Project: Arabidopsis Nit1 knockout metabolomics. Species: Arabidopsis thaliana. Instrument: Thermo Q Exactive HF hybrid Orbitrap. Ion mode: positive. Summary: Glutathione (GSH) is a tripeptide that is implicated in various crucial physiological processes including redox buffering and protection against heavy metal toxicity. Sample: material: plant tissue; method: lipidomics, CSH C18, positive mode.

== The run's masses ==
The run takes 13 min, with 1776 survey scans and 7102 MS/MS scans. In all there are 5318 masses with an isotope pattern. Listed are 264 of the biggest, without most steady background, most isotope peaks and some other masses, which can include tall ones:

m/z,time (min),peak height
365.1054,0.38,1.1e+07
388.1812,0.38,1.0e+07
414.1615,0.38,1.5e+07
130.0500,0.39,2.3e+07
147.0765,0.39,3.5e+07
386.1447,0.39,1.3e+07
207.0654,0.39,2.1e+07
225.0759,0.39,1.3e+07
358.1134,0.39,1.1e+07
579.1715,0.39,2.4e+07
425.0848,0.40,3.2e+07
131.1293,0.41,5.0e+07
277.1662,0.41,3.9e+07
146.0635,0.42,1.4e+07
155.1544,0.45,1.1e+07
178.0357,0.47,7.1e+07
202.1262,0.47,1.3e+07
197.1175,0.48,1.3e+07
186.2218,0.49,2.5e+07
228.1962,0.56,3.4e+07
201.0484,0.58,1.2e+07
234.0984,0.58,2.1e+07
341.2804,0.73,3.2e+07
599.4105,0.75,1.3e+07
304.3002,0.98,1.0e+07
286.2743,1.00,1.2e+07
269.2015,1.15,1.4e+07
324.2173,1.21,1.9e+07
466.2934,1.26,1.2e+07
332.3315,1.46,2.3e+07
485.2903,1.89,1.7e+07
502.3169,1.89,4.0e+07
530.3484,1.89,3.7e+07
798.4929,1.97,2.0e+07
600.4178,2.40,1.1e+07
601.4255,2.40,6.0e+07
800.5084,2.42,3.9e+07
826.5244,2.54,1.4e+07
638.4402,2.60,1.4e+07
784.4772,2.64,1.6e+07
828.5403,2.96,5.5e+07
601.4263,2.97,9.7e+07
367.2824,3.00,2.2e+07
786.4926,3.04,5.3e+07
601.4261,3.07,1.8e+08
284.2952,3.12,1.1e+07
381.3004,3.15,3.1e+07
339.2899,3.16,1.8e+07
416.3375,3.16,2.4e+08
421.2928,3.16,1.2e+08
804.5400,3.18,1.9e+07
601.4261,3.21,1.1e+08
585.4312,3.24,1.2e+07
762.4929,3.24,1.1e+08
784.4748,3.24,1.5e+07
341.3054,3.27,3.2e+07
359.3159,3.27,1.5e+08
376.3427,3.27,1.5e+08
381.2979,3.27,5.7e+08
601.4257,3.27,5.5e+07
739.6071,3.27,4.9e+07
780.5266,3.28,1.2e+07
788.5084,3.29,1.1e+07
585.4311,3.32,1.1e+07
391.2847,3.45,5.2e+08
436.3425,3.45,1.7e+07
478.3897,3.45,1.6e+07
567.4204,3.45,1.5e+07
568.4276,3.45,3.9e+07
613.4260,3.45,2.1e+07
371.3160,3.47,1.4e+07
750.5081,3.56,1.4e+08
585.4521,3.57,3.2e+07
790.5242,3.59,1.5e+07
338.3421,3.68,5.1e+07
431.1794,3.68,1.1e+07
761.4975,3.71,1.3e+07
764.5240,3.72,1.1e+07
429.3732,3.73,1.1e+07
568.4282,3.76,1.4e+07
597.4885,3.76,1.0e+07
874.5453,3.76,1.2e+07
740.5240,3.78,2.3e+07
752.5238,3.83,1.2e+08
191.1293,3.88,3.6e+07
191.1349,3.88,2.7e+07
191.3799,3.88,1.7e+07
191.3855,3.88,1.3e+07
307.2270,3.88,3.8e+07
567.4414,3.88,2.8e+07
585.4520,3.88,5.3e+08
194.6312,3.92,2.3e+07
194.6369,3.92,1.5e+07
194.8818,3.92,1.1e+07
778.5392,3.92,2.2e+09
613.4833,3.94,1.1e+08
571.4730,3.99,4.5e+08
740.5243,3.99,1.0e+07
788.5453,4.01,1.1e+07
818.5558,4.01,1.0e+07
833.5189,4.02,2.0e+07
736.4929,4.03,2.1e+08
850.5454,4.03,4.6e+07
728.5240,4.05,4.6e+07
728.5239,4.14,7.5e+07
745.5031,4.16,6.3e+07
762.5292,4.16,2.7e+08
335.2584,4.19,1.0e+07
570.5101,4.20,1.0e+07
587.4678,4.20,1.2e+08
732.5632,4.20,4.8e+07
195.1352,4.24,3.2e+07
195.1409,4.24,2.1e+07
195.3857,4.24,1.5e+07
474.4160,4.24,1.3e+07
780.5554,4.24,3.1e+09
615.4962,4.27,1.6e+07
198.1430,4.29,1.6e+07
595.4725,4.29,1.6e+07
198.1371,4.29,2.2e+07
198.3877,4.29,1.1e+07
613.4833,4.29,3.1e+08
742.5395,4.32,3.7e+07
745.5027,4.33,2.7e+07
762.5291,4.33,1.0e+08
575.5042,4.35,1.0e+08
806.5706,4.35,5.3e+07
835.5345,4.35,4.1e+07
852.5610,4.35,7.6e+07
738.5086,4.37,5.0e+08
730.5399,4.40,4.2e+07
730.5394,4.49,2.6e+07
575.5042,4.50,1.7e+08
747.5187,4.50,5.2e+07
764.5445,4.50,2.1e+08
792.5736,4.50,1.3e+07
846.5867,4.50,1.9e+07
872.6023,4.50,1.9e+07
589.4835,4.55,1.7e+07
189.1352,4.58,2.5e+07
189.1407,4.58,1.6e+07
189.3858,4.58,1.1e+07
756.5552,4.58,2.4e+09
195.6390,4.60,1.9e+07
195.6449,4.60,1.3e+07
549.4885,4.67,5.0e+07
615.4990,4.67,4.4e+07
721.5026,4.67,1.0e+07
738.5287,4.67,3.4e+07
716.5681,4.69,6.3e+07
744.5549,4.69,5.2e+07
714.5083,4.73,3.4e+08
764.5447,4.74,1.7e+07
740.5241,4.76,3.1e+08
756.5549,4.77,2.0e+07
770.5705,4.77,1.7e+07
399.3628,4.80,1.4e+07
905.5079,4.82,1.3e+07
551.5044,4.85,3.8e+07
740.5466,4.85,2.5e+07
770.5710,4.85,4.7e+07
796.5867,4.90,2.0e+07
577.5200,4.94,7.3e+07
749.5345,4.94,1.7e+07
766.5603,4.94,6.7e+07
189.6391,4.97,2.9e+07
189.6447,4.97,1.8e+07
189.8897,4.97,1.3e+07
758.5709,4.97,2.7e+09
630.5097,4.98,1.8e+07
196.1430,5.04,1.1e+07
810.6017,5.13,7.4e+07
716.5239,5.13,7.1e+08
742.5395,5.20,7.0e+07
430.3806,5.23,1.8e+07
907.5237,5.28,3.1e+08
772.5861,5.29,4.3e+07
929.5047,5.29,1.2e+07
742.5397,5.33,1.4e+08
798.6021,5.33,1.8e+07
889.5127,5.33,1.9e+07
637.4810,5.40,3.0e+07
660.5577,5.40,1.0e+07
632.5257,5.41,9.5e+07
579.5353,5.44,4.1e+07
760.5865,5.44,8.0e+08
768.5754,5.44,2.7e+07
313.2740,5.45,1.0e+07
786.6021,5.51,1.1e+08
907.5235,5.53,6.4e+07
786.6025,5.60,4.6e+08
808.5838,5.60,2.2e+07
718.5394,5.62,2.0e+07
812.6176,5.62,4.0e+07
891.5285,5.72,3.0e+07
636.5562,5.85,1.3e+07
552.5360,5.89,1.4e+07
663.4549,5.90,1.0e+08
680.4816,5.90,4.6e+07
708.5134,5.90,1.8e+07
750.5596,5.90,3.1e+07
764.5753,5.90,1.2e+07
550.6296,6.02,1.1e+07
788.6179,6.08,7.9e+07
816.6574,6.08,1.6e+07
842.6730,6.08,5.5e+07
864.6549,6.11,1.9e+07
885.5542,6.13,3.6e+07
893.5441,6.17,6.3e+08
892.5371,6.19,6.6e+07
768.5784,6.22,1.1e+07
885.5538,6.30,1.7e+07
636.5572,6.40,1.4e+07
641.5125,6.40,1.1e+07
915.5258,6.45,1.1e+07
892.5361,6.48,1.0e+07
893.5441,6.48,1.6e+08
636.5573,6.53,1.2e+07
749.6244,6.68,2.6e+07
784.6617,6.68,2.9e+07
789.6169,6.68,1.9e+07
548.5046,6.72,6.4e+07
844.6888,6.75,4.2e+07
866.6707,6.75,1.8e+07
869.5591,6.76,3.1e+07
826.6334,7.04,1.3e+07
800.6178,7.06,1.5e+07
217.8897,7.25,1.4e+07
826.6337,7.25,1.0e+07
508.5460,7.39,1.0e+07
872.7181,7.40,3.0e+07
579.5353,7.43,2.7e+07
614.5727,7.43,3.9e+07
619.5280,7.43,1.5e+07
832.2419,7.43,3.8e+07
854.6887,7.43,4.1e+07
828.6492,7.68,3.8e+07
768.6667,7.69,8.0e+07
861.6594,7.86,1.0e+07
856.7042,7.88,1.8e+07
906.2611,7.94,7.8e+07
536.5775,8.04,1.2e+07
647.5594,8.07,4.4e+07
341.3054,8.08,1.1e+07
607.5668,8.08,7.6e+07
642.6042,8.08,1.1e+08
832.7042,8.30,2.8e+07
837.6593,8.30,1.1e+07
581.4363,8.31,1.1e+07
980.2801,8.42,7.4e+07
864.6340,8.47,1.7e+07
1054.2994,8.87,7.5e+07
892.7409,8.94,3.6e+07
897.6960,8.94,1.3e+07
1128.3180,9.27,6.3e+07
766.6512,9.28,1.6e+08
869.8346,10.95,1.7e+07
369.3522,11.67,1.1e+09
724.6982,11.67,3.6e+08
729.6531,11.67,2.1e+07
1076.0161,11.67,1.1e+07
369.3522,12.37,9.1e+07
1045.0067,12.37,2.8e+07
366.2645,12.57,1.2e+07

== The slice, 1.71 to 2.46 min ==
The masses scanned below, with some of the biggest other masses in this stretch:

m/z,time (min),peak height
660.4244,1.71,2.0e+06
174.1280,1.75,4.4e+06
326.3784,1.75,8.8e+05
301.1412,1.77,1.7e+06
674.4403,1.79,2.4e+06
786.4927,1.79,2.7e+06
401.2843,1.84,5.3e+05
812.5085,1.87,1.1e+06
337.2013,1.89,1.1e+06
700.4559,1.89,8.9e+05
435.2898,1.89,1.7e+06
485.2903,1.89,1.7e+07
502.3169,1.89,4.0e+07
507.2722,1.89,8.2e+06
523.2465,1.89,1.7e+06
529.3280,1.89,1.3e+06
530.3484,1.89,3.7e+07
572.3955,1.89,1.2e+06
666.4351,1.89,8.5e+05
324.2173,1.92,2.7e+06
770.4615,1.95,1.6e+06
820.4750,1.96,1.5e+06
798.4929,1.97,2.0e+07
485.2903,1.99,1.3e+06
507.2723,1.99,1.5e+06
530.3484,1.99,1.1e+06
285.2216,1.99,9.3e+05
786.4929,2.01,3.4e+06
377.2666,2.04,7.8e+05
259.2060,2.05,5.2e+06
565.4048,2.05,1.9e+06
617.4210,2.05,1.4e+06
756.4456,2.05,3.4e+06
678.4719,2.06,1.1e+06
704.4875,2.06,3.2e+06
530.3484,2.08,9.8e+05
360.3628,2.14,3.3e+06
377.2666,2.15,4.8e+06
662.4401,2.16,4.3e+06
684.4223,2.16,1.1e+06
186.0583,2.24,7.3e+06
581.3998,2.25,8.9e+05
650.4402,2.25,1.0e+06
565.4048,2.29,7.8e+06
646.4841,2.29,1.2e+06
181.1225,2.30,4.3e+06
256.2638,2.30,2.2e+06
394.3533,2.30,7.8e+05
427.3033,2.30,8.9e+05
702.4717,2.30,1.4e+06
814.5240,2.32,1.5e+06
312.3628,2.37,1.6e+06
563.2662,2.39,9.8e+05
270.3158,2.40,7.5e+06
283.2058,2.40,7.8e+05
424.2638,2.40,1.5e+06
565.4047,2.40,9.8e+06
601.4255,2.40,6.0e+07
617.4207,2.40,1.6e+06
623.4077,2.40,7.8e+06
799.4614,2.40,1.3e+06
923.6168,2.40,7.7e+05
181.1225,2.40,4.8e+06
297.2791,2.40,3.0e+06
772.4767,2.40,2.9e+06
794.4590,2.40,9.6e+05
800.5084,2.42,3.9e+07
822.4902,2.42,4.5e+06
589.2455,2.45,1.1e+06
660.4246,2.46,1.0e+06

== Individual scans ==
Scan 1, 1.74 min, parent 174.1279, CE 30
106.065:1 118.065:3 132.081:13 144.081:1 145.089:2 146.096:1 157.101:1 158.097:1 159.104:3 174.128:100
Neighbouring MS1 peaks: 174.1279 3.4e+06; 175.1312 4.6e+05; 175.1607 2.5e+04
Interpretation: C12H15N, seen as [M+H]+. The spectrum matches 2,2,4-Trimethyl-1,2-dihydroquinoline, CC1=CC(C)(C)Nc2ccccc21 (MSI level 2).
Annotated peaks:
  118.065 C8H8N+ (loss of C4H8)
  132.081 C9H10N+ (loss of C3H6)
  144.081 C10H10N+ (loss of C2H6)
  145.089 C10H11N+•
  158.097 C11H12N+ (loss of CH4)
  159.104 C11H13N+•
  174.128 C12H16N+ precursor

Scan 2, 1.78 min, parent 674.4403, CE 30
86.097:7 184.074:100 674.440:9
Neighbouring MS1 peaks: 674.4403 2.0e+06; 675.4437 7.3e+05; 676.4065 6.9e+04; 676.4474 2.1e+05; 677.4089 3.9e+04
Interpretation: Best ion formula, uncertain: C35H65NO9P+. Estimated probability 0.90.
Annotated peaks:
  86.097 C5H12N+
  184.074 C5H15NO4P+
  674.440 C35H65NO9P+ precursor

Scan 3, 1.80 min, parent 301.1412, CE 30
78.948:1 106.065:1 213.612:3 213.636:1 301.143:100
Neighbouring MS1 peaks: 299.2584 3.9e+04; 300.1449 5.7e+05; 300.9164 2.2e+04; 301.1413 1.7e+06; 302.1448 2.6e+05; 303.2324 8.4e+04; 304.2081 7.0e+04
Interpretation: Ion formula C16H22NaO4+; adduct and structure open. A better scan would help confirm this.

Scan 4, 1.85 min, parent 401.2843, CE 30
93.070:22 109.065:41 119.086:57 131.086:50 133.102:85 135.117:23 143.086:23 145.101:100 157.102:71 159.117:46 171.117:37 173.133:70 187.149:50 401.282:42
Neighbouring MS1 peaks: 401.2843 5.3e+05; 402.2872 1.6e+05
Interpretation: Ranked ion formulas (unconfirmed): C29H37O+ 0.88. Assuming C29H37O+: fragments: 187.149 C14H19+, 173.133 C13H17+, 171.117 C13H15+, 159.117 C12H15+, 157.102 C12H13+, 145.101 C11H13+, 143.086 C11H11+, 135.117 C10H15+, 133.102 C10H13+, 131.086 C10H11+, 119.086 C9H11+, 109.065 C7H9O+, 93.070 C7H9+. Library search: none.

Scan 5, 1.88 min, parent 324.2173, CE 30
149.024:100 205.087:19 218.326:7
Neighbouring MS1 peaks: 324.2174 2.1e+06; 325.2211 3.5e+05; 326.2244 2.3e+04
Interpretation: Ion formula C18H30NO4+; adduct and structure open. Estimated probability 0.92.
Annotated peaks:
  149.024 C8H5O3+

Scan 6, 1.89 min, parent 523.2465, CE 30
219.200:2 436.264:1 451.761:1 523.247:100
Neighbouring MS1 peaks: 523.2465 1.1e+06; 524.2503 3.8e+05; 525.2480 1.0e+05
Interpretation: Ion formula C29H40KO6+; adduct and structure open. This ion alone may not settle the call.

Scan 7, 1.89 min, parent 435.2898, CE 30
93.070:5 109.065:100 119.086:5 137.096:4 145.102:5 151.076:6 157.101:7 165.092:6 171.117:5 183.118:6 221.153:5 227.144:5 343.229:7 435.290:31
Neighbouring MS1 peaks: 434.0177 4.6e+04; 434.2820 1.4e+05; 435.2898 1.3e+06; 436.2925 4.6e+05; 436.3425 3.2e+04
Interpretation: Ion formula C29H39O3+; adduct and structure open. Estimated probability 0.98.
Annotated peaks:
  93.070 C7H9+
  109.065 C7H9O+
  119.086 C9H11+
  137.096 C9H13O+
  145.102 C11H13+
  151.076 C9H11O2+
  157.101 C12H13+
  165.092 C10H13O2+
  171.117 C13H15+
  183.118 C14H15+
  221.153 C14H21O2+
  227.144 C16H19O+
  435.290 C29H39O3+ precursor

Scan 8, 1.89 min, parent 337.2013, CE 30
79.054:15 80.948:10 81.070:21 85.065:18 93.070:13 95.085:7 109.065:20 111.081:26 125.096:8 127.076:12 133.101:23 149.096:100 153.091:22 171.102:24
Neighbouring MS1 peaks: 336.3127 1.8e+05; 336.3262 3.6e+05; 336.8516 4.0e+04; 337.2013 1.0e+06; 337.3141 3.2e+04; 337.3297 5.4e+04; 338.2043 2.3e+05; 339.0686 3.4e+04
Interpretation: Ion formula C19H29O5+; adduct and structure open. Estimated probability 0.99.
Annotated peaks:
  79.054 C6H7+
  81.070 C6H9+
  85.065 C5H9O+
  93.070 C7H9+
  95.085 C7H11+
  109.065 C7H9O+
  111.081 C7H11O+
  125.096 C8H13O+
  127.076 C7H11O2+
  133.101 C10H13+
  149.096 C10H13O+ (loss of C9H16O4)
  153.091 C9H13O2+ (loss of C10H16O3)
  171.102 C9H15O3+ (loss of C10H14O2)

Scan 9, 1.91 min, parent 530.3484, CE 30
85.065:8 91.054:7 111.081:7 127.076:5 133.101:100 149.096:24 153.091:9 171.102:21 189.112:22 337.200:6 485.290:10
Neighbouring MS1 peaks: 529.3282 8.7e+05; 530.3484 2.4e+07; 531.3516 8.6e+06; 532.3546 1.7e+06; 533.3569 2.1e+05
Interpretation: Ion formula C31H48NO6+; adduct and structure open. Estimated probability 0.97.
Annotated peaks:
  85.065 C5H9O+
  91.054 C7H7+
  111.081 C7H11O+
  127.076 C7H11O2+
  133.101 C10H13+
  149.096 C10H13O+
  153.091 C9H13O2+
  171.102 C9H15O3+
  189.112 C9H17O4+
  485.290 C29H41O6+ (loss of C2H7N)

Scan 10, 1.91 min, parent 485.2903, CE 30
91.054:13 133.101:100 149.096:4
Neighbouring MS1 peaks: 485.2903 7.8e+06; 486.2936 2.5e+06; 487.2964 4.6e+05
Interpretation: Elutes with scan 6, and the two masses fit one molecule, C29H40O6, as [M+K]+ there and [M+H]+ here. Level 3: C29H40O6 | [M+H]+ | CCCc1ccc(C2OC(C(O)CO)C3OC(c4ccc(CCC)cc4)OC(CCC)C3O2)cc1 or isomer.
Annotated peaks:
  91.054 C7H7+
  133.101 C10H13+
  149.096 C10H13O+

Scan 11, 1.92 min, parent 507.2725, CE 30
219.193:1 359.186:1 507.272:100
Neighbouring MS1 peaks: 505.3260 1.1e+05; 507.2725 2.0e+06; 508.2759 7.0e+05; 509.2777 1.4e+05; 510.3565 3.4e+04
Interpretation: Comes out with scan 10, and the two masses fit one molecule, C29H40O6, as [M+H]+ there and [M+Na]+ here. That would make the ion C29H40NaO6+.
Annotated peaks:
  359.186 C21H27O5+ (loss of C8H13NaO)
  507.272 C29H40NaO6+ precursor

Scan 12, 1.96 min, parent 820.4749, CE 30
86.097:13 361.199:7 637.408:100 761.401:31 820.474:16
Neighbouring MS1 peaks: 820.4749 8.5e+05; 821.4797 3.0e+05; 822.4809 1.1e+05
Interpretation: Best ion formula, uncertain: C42H72NNaO11P+. Estimated probability 0.62.
Annotated peaks:
  86.097 C5H12N+
  761.401 C39H63NaO11P+ (loss of C3H9N)
  820.474 C42H72NNaO11P+ precursor

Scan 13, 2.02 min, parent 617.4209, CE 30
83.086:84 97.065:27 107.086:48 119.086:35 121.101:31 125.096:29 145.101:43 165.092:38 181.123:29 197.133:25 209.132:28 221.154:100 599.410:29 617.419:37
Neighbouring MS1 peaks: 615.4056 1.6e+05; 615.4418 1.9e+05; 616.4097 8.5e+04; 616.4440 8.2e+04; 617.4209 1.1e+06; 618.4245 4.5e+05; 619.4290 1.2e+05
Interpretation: Likely formula C40H56O5 ([M+H]+, ion C40H57O5+). Estimated probability 0.87. Class: Prenol lipids.
Annotated peaks:
  83.086 C6H11+
  97.065 C6H9O+
  107.086 C8H11+
  119.086 C9H11+
  121.101 C9H13+
  125.096 C8H13O+
  145.101 C11H13+
  165.092 C10H13O2+
  181.123 C11H17O2+
  197.133 C15H17+
  209.132 C16H17+
  221.154 C14H21O2+
  599.410 C40H55O4+ (loss of H2O)
  617.419 C40H57O5+ precursor

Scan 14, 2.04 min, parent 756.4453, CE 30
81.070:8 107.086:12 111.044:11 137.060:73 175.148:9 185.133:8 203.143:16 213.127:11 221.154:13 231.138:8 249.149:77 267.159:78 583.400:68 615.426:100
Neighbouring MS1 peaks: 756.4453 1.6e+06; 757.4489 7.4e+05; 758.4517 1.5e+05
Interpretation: Neutral losses: C2H8NO4P to 615.426. Ranked ion formulas (unconfirmed): C39H67NO11P+ 0.68. Top candidate: [M+H]+ of C39H66NO11P. Assuming C39H67NO11P+: assigned product ions: 615.426 C37H59O7+, 583.400 C36H55O6+, 267.159 C15H23O4+, 249.149 C15H21O3+, 231.138 C15H19O2+, 221.154 C14H21O2+, 213.127 C15H17O+, 203.143 C14H19O+, 185.133 C14H17+, 175.148 C13H19+, 137.060 C8H9O2+, 111.044 C6H7O2+, 107.086 C8H11+, 81.070 C6H9+. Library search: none.

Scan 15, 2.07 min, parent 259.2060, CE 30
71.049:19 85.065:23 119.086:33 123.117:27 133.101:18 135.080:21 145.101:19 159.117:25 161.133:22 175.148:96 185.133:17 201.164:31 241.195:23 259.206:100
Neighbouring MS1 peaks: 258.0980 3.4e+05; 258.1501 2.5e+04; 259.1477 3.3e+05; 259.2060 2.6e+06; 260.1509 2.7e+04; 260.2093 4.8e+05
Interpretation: Ion formula C18H27O+; adduct and structure open. Estimated probability 1.00.
Annotated peaks:
  71.049 C4H7O+ (loss of C14H20)
  85.065 C5H9O+ (loss of C13H18)
  119.086 C9H11+ (loss of C9H16O)
  123.117 C9H15+ (loss of C9H12O)
  133.101 C10H13+ (loss of C8H14O)
  135.080 C9H11O+ (loss of C9H16)
  145.101 C11H13+ (loss of C7H14O)
  159.117 C12H15+ (loss of C6H12O)
  161.133 C12H17+ (loss of C6H10O)
  175.148 C13H19+ (loss of C5H8O)
  185.133 C14H17+ (loss of C4H10O)
  201.164 C15H21+ (loss of C3H6O)
  241.195 C18H25+ (loss of H2O)
  259.206 C18H27O+ precursor

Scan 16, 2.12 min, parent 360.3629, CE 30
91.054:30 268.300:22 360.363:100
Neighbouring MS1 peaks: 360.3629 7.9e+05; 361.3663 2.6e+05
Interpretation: Cetalkonium, CCCCCCCCCCCCCCCC[N+](C)(C)Cc1ccccc1 or a close isomer (C25H46N, [M]+). Estimated probability 0.91. Class: Benzene and substituted derivatives.
Annotated peaks:
  91.054 C7H7+
  268.300 C18H38N+ (loss of C7H8)
  360.363 C25H46N+ precursor

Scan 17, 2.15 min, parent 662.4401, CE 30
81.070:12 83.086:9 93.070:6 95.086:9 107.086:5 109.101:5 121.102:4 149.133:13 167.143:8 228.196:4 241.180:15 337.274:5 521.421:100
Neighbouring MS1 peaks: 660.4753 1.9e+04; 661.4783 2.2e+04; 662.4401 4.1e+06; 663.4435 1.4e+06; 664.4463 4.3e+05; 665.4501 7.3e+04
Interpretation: Ion formula C34H65NO9P+; adduct and structure open. Estimated probability 0.97.
Annotated peaks:
  81.070 C6H9+
  83.086 C6H11+
  93.070 C7H9+
  95.086 C7H11+
  107.086 C8H11+
  109.101 C8H13+
  121.102 C9H13+
  149.133 C11H17+
  167.143 C11H19O+
  228.196 C13H26NO2+
  241.180 C14H25O3+
  337.274 C21H37O3+
  521.421 C32H57O5+ (loss of C2H8NO4P)

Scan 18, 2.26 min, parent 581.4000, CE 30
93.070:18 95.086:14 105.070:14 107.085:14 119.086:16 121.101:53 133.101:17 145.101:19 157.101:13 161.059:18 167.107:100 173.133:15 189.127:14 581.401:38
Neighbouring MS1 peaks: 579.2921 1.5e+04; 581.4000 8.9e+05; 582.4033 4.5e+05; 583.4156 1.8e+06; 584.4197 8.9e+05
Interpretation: Likely formula C40H52O3 ([M+H]+, ion C40H53O3+). Estimated probability 0.78.
Annotated peaks:
  93.070 C7H9+
  95.086 C7H11+
  105.070 C8H9+
  107.085 C8H11+
  119.086 C9H11+
  121.101 C9H13+
  133.101 C10H13+
  145.101 C11H13+
  157.101 C12H13+
  161.059 C10H9O2+
  167.107 C10H15O2+
  173.133 C13H17+
  189.127 C13H17O+
  581.401 C40H53O3+ precursor

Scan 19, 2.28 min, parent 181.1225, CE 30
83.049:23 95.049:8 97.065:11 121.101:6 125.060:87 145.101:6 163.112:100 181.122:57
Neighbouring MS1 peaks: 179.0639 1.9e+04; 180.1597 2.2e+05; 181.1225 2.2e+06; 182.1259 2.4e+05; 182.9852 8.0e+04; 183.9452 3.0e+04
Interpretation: Ion formula C11H17O2+; adduct and structure open. Estimated probability 1.00.
Annotated peaks:
  83.049 C5H7O+ (loss of C6H10O)
  95.049 C6H7O+ (loss of C5H10O)
  97.065 C6H9O+ (loss of C5H8O)
  121.101 C9H13+ (loss of C2H4O2)
  125.060 C7H9O2+ (loss of C4H8)
  145.101 C11H13+ (loss of 2 H2O)
  163.112 C11H15O+ (loss of H2O)
  181.122 C11H17O2+ precursor

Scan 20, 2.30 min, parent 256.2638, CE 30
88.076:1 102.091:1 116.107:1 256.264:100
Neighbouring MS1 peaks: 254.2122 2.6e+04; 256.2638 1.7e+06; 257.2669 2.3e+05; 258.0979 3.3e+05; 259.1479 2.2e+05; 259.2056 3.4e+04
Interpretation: Likely Palmitamide, CCCCCCCCCCCCCCCC(N)=O or a close isomer (C16H33NO, [M+H]+). Estimated probability 0.77.
Annotated peaks:
  88.076 C4H10NO+ (loss of C12H24)
  102.091 C5H12NO+ (loss of C11H22)
  116.107 C6H14NO+ (loss of C10H20)
  256.264 C16H34NO+ precursor

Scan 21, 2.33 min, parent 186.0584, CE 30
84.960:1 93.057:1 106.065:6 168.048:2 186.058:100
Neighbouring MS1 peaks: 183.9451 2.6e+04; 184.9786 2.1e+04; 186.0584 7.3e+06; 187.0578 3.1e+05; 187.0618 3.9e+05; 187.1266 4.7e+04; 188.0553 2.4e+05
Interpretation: Best ion formula, uncertain: C8H12NO2S+. The call may need more than this one scan. Estimated probability 0.72.
Annotated peaks:
  93.057 C6H7N+•
  106.065 C7H8N+ (loss of CH4O2S)
  168.048 C8H10NOS+ (loss of H2O)
  186.058 C8H12NO2S+ precursor

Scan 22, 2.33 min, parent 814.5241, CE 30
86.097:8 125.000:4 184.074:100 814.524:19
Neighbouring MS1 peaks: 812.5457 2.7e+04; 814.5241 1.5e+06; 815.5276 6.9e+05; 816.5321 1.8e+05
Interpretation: Best ion formula, uncertain: C43H77NO11P+. Estimated probability 0.68. Class: Glycerophospholipids.
Annotated peaks:
  86.097 C5H12N+
  125.000 C2H6O4P+
  184.074 C5H15NO4P+
  814.524 C43H77NO11P+ precursor

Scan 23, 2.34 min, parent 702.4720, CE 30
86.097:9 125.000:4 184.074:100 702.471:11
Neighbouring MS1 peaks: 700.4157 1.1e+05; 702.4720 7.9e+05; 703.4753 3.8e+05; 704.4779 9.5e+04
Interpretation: Best ion formula, uncertain: C37H69NO9P+.
Annotated peaks:
  86.097 C5H12N+
  125.000 C2H6O4P+
  184.074 C5H15NO4P+
  702.471 C37H69NO9P+ precursor

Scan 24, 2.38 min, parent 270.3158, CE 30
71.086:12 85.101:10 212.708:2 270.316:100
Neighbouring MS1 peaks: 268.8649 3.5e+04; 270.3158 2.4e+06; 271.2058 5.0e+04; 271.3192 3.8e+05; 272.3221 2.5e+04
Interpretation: Ion formula C18H40N+; adduct and structure open. Estimated probability 1.00.
Annotated peaks:
  71.086 C5H11+ (loss of C13H29N)
  85.101 C6H13+ (loss of C12H27N)
  270.316 C18H40N+ precursor

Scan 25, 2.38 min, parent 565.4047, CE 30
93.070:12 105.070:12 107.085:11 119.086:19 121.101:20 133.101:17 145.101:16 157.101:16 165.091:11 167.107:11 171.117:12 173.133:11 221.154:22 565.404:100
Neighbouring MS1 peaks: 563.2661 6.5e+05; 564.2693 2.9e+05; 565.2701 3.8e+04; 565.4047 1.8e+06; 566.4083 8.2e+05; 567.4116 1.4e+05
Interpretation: Ion formula C40H53O2+; adduct and structure open. Estimated probability 0.99.
Annotated peaks:
  93.070 C7H9+
  105.070 C8H9+
  107.085 C8H11+
  119.086 C9H11+
  121.101 C9H13+
  133.101 C10H13+
  145.101 C11H13+
  157.101 C12H13+
  165.091 C10H13O2+
  167.107 C10H15O2+
  171.117 C13H15+
  173.133 C13H17+
  221.154 C14H21O2+
  565.404 C40H53O2+ precursor

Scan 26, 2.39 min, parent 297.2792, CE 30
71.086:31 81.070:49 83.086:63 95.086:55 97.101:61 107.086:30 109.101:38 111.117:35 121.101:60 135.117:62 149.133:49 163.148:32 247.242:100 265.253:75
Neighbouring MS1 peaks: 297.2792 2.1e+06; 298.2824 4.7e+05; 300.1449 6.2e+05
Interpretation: Likely formula C19H36O2 ([M+H]+, ion C19H37O2+). Estimated probability 0.84.
Annotated peaks:
  71.086 C5H11+
  81.070 C6H9+
  83.086 C6H11+
  95.086 C7H11+
  97.101 C7H13+
  107.086 C8H11+
  109.101 C8H13+ (loss of C11H24O2)
  111.117 C8H15+ (loss of C11H22O2)
  121.101 C9H13+
  135.117 C10H15+
  149.133 C11H17+
  163.148 C12H19+
  247.242 C18H31+
  265.253 C18H33O+ (loss of CH4O)

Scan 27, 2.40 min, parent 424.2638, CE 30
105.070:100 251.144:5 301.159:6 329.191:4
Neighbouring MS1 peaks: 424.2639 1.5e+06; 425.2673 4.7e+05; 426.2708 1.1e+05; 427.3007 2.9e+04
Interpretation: Ion formula C30H34NO+; adduct and structure open. Estimated probability 1.00.
Candidates for C30H30O [M+NH4]+, with the chance of each:
  2,4,5-tris(1-phenylethyl)phenol, CC(c1ccccc1)c1cc(C(C)c2ccccc2)c(C(C)c2ccccc2)cc1O, p=0.23
  2,3,6-tris(1-phenylethyl)phenol, CC(c1ccccc1)c1ccc(C(C)c2ccccc2)c(C(C)c2ccccc2)c1O, p=0.14
  2,4,6-tris(1-phenylethyl)phenol, CC(c1ccccc1)c1cc(C(C)c2ccccc2)c(O)c(C(C)c2ccccc2)c1, p=0.08
  2,3,5-tris(1-phenylethyl)phenol, CC(c1ccccc1)c1cc(O)c(C(C)c2ccccc2)c(C(C)c2ccccc2)c1, p=0.05
  3,4,5-tris(1-phenylethyl)phenol, CC(c1ccccc1)c1cc(O)cc(C(C)c2ccccc2)c1C(C)c1ccccc1, p=0.04
  not listed, p=0.46
Annotated peaks:
  105.070 C8H9+
  251.144 C18H19O+ (loss of C12H15N)
  301.159 C22H21O+ (loss of C8H13N)
  329.191 C24H25O+ (loss of C6H9N)

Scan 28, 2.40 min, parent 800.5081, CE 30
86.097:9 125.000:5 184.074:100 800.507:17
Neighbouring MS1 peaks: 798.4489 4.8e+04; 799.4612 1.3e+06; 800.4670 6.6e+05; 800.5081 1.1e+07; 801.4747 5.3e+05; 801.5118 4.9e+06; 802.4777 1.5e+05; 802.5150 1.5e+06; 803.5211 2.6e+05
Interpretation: Ion formula C42H75NO11P+; adduct and structure open. Estimated probability 0.94.
Annotated peaks:
  86.097 C5H12N+
  125.000 C2H6O4P+
  184.074 C5H15NO4P+
  800.507 C42H75NO11P+ precursor

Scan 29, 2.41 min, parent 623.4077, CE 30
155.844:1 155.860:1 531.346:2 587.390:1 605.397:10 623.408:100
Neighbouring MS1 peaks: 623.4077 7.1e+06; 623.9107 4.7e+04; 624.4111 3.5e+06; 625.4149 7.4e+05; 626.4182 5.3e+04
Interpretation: Likely formula C40H56O4 ([M+Na]+, ion C40H56NaO4+). Estimated probability 0.99.
Candidates for C40H56O4 [M+Na]+, with the chance of each:
  9'-cis-neoxanthin, CC(C=C=C1C(C)(C)CC(O)CC1(C)O)=CC=CC(C)=CC=CC=C(C)C=CC=C(C)C=CC12OC1(C)CC(O)CC2(C)C, p=0.38
  not listed, p=0.62
Annotated peaks:
  531.346 C33H48NaO4+ (loss of C7H8)
  605.397 C40H54NaO3+ (loss of H2O)
  623.408 C40H56NaO4+ precursor

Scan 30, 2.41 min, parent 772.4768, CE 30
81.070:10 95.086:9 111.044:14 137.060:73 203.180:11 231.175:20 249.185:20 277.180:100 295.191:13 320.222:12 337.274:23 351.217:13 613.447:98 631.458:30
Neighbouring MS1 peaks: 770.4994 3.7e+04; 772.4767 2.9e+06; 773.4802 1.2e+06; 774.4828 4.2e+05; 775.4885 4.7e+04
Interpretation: Neutral losses: C2H8NO4P to 631.458. Low-mass fragments fit 137.060 C8H9O2+, 111.044 C6H7O2+, 95.086 C7H11+, 81.070 C6H9+. No confident formula. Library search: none.

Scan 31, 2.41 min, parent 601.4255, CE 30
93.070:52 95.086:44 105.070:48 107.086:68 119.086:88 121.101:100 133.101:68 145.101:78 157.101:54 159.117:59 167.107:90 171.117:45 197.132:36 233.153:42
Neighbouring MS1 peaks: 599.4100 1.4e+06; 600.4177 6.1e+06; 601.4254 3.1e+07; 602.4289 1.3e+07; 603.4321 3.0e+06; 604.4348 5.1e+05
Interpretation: Appears at about the same time as scan 29, and the two masses fit one molecule, C40H56O4, as [M+Na]+ there and [M+H]+ here. So this ion is probably C40H57O4+.
Annotated peaks:
  93.070 C7H9+
  95.086 C7H11+
  105.070 C8H9+
  107.086 C8H11+
  119.086 C9H11+
  121.101 C9H13+
  133.101 C10H13+
  145.101 C11H13+
  157.101 C12H13+
  159.117 C12H15+
  167.107 C10H15O2+
  171.117 C13H15+
  197.132 C15H17+
  233.153 C15H21O2+

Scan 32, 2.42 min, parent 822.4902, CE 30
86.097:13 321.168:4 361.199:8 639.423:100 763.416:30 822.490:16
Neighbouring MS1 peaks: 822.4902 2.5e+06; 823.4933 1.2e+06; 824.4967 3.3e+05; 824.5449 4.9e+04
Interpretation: A weak lead: PC 34:5;O3, C42H74NO11P, [M+Na]+. Estimated probability 0.65.
Annotated peaks:
  86.097 C5H12N+
  321.168 C16H26NaO5+
  763.416 C39H65NaO11P+ (loss of C3H9N)
  822.490 C42H74NNaO11P+ precursor

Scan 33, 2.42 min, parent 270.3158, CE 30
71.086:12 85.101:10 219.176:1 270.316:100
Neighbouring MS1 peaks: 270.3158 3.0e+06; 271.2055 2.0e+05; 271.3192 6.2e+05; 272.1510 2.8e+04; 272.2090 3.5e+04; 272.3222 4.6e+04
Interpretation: Ion formula C18H40N+; adduct and structure open. Estimated probability 1.00.
Annotated peaks:
  71.086 C5H11+ (loss of C13H29N)
  85.101 C6H13+ (loss of C12H27N)
  270.316 C18H40N+ precursor

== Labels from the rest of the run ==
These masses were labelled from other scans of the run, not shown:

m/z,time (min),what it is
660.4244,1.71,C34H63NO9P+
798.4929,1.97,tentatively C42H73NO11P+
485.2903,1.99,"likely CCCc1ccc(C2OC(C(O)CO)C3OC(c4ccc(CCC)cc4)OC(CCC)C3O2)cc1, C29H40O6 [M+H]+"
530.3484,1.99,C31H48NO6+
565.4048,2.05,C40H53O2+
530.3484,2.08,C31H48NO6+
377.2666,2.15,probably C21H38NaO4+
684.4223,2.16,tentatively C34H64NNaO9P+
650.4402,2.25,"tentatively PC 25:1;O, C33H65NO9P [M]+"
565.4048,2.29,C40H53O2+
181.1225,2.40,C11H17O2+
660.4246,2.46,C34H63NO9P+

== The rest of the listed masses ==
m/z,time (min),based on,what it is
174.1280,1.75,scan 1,"putatively 2,2,4-Trimethyl-1,2-dihydroquinoline, C12H15N [M+H]+, usually a lab contaminant"
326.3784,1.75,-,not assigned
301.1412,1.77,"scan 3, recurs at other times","probably C16H22NaO4+ (perhaps background, or a peak's tail)"
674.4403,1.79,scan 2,tentatively C35H65NO9P+
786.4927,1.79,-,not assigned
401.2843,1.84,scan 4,not assigned
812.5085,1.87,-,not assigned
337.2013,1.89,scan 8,C19H29O5+
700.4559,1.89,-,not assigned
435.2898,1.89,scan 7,C29H39O3+
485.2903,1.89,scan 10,"tentatively CCCc1ccc(C2OC(C(O)CO)C3OC(c4ccc(CCC)cc4)OC(CCC)C3O2)cc1 or an isomer, C29H40O6 [M+H]+"
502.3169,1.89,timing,probably [M+NH4]+ of the molecule that gives 485.2903 (C29H40O6)
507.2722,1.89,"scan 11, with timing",probably [M+Na]+ of the molecule that gives 485.2903 (C29H40O6)
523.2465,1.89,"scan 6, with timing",probably [M+K]+ of the molecule that gives 485.2903 (C29H40O6)
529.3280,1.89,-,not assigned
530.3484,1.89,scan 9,C31H48NO6+
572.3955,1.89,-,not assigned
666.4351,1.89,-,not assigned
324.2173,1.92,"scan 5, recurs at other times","C18H30NO4+ (perhaps background, or a peak's tail)"
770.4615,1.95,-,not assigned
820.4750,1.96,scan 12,tentatively C42H72NNaO11P+
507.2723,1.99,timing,probably [M+Na]+ of the molecule that gives 485.2903 (C29H40O6)
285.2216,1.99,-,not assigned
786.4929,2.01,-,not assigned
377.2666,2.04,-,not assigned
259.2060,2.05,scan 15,C18H27O+
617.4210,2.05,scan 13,probably C40H56O5 [M+H]+
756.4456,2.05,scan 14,not assigned
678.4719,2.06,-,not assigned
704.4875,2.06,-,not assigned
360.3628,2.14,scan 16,"Cetalkonium or an isomer, C25H46N [M]+, usually a lab contaminant"
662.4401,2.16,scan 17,C34H65NO9P+
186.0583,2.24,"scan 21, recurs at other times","tentatively C8H12NO2S+ (perhaps background, or a peak's tail)"
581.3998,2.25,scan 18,probably C40H52O3 [M+H]+
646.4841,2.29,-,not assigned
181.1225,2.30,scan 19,C11H17O2+
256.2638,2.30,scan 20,"likely Palmitamide or an isomer, C16H33NO [M+H]+, usually a lab contaminant"
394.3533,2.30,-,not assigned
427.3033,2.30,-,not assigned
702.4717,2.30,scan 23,tentatively C37H69NO9P+
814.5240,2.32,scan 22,tentatively C43H77NO11P+
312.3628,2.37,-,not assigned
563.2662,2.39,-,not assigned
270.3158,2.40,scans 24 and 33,C18H40N+
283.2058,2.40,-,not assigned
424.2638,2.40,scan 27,C30H34NO+
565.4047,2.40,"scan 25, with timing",probably [M+H-2H2O]+ of the molecule that gives 601.4255 (C40H56O4)
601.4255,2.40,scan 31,"C40H57O4+, which with 623.4077 and 565.4047 fits [M+H]+ of C40H56O4"
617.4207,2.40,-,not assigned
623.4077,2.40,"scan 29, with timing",probably [M+Na]+ of the molecule that gives 601.4255 (C40H56O4)
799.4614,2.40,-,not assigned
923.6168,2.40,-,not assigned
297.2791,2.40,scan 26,probably C19H36O2 [M+H]+
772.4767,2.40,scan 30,not assigned
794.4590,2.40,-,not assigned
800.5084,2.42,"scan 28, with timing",probably [M+H]+ of the molecule that gives 822.4902 (tentatively PC 34:5;O3)
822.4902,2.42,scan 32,"tentatively PC 34:5;O3, C42H74NO11P [M+Na]+"
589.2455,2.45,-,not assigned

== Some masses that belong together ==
- At 1.89 min, 4 masses probably come from one molecule, tentatively CCCc1ccc(C2OC(C(O)CO)C3OC(c4ccc(CCC)cc4)OC(CCC)C3O2)cc1 or an isomer (C29H40O6): 485.2903 [M+H]+, 507.2722 [M+Na]+, 502.3169 [M+NH4]+ and 523.2465 [M+K]+.
- At 1.99 min, 2 masses probably come from one molecule, likely CCCc1ccc(C2OC(C(O)CO)C3OC(c4ccc(CCC)cc4)OC(CCC)C3O2)cc1 (C29H40O6): 485.2903 [M+H]+ and 507.2723 [M+Na]+.
- At 2.40 min, 3 masses probably come from one molecule, C40H56O4: 601.4255 [M+H]+, 623.4077 [M+Na]+ and 565.4047 [M+H-2H2O]+.
- At 2.42 min, 2 masses probably come from one molecule, tentatively PC 34:5;O3 (C42H74NO11P): 822.4902 [M+Na]+ and 800.5084 [M+H]+.